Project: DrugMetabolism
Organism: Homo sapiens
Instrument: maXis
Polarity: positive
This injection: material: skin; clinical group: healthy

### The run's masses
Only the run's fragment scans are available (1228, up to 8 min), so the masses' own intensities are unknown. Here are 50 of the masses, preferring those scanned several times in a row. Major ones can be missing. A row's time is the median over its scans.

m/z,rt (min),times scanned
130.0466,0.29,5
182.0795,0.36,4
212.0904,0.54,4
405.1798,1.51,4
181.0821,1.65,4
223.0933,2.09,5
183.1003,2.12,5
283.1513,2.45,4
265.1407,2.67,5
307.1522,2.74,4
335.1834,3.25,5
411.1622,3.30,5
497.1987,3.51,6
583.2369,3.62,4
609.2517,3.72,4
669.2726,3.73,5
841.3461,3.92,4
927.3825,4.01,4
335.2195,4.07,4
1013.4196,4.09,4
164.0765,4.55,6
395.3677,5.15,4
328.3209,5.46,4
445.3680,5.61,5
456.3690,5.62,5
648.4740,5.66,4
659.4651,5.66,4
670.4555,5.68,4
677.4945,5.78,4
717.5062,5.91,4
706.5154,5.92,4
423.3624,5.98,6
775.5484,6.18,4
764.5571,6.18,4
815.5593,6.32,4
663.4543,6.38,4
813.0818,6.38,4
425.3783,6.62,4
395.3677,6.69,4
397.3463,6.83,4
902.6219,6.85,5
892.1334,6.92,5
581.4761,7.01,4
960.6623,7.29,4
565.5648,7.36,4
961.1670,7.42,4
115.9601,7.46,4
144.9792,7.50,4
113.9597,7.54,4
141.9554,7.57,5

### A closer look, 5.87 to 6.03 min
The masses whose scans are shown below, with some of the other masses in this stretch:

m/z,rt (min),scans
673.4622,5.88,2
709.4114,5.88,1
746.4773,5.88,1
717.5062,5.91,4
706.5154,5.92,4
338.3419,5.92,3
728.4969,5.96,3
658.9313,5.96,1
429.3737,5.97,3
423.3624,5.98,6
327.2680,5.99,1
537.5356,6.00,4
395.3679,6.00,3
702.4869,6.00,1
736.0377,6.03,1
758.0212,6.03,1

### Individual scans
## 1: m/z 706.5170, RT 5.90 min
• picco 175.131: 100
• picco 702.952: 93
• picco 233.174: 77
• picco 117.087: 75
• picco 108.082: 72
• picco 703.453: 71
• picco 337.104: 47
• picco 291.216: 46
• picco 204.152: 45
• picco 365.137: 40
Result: Best ion formula, uncertain: C41H73NO6P+. This ion alone may not settle the call. Some main peaks are unassigned, so the spectrum may be mixed.

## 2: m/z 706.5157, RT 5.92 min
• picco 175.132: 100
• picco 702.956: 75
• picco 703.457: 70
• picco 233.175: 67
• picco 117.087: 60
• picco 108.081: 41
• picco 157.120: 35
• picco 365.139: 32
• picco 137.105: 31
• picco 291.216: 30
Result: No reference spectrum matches. No confident formula. By mass alone: 108.081 C7H10N+.

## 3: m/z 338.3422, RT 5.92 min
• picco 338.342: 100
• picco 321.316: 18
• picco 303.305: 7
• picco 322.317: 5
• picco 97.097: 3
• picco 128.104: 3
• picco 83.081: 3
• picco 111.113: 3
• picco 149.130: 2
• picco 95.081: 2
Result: Tentatively the lipid FA 22:1 amide (C22H43NO, [M+H]+). This scan alone may not settle the call. (p = 0.53).
Peak assignments: 338.342 C22H44NO+ (precursor); 321.316 C22H41O+ (loss of NH3); 303.305 C22H39+ (loss of H2O + NH3); 149.130 C11H17+

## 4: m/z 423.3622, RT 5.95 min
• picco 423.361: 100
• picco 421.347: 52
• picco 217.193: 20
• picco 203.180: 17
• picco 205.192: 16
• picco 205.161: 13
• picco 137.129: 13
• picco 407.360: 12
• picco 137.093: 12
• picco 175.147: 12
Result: Best ion formula, uncertain: C30H47O+.

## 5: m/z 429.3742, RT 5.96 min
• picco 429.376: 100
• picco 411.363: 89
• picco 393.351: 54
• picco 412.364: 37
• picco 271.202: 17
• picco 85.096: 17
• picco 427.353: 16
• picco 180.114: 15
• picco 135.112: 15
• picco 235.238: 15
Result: Best ion formula, uncertain: C29H49O2+. (p = 0.83).
Peak assignments: 429.376 C29H49O2+ (precursor); 411.363 C29H47O+ (loss of H2O); 393.351 C29H45+ (loss of 2 H2O); 271.202 C19H27O+

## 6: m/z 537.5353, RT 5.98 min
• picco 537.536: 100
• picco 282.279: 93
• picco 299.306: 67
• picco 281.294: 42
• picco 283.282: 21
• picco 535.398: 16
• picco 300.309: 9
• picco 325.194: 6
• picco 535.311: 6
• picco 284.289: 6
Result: Tentatively N-[2-(hexadecanoylamino)ethyl]hexadecanamide, CCCCCCCCCCCCCCCC(=O)NCCNC(=O)CCCCCCCCCCCCCCC or a related isomer (C34H68N2O2, [M+H]+). (p = 0.63). Likely class: Fatty Acyls. This scan alone may not settle the call.
Peak assignments: 537.536 C34H69N2O2+ (precursor); 299.306 C18H39N2O+; 282.279 C18H36NO+; 281.294 C18H37N2+

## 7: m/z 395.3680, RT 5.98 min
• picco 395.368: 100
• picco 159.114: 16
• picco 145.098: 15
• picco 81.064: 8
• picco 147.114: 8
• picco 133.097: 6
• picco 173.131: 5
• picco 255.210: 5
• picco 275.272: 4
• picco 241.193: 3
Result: Composition C29H47+; not identified further. This scan alone may not settle the call.

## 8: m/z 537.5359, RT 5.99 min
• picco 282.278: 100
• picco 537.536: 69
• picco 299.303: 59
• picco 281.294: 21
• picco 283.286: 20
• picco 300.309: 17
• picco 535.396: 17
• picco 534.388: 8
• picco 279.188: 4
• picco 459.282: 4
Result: Tentatively N-[2-(hexadecanoylamino)ethyl]hexadecanamide, CCCCCCCCCCCCCCCC(=O)NCCNC(=O)CCCCCCCCCCCCCCC or a related isomer (C34H68N2O2, [M+H]+). (p = 0.63). Likely class: Fatty Acyls. This scan alone may not settle the call.
Peak assignments: 537.536 C34H69N2O2+ (precursor); 299.303 C18H39N2O+; 282.278 C18H36NO+; 281.294 C18H37N2+

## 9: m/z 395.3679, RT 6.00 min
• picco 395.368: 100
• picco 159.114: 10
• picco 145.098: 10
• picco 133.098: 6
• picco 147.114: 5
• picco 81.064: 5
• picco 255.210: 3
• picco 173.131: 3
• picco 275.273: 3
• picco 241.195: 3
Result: Best ion formula, uncertain: C29H47+. This scan alone may not settle the call.

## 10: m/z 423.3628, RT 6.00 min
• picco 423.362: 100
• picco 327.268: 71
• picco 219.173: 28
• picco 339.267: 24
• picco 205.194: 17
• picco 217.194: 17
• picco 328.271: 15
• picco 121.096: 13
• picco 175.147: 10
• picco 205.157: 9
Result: C30H47O+; most likely C30H46O as [M+H]+. No structure assigned. (p = 0.84).
Peak assignments: 423.362 C30H47O+ (precursor); 339.267 C24H35O+ (loss of C6H12); 327.268 C23H35O+ (loss of C7H12); 219.173 C15H23O+; 217.194 C16H25+; 205.194 C15H25+; 205.157 C14H21O+; 175.147 C13H19+

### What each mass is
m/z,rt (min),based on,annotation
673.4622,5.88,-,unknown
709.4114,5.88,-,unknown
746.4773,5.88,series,"probably a PEG-type polymer or detergent, in a series 44.026 Da apart in neutral mass"
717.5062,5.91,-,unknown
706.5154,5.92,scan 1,tentatively C41H73NO6P+ (the spectrum may be mixed)
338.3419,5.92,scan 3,"tentatively FA 22:1 amide, C22H43NO [M+H]+, usually a lab contaminant"
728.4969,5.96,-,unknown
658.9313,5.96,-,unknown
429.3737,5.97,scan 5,tentatively C29H49O2+
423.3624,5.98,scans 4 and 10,probably C30H46O [M+H]+
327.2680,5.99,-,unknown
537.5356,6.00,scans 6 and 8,"tentatively N-[2-(hexadecanoylamino)ethyl]hexadecanamide or an isomer, C34H68N2O2 [M+H]+, usually a lab contaminant"
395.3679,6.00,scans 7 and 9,probably C29H47+
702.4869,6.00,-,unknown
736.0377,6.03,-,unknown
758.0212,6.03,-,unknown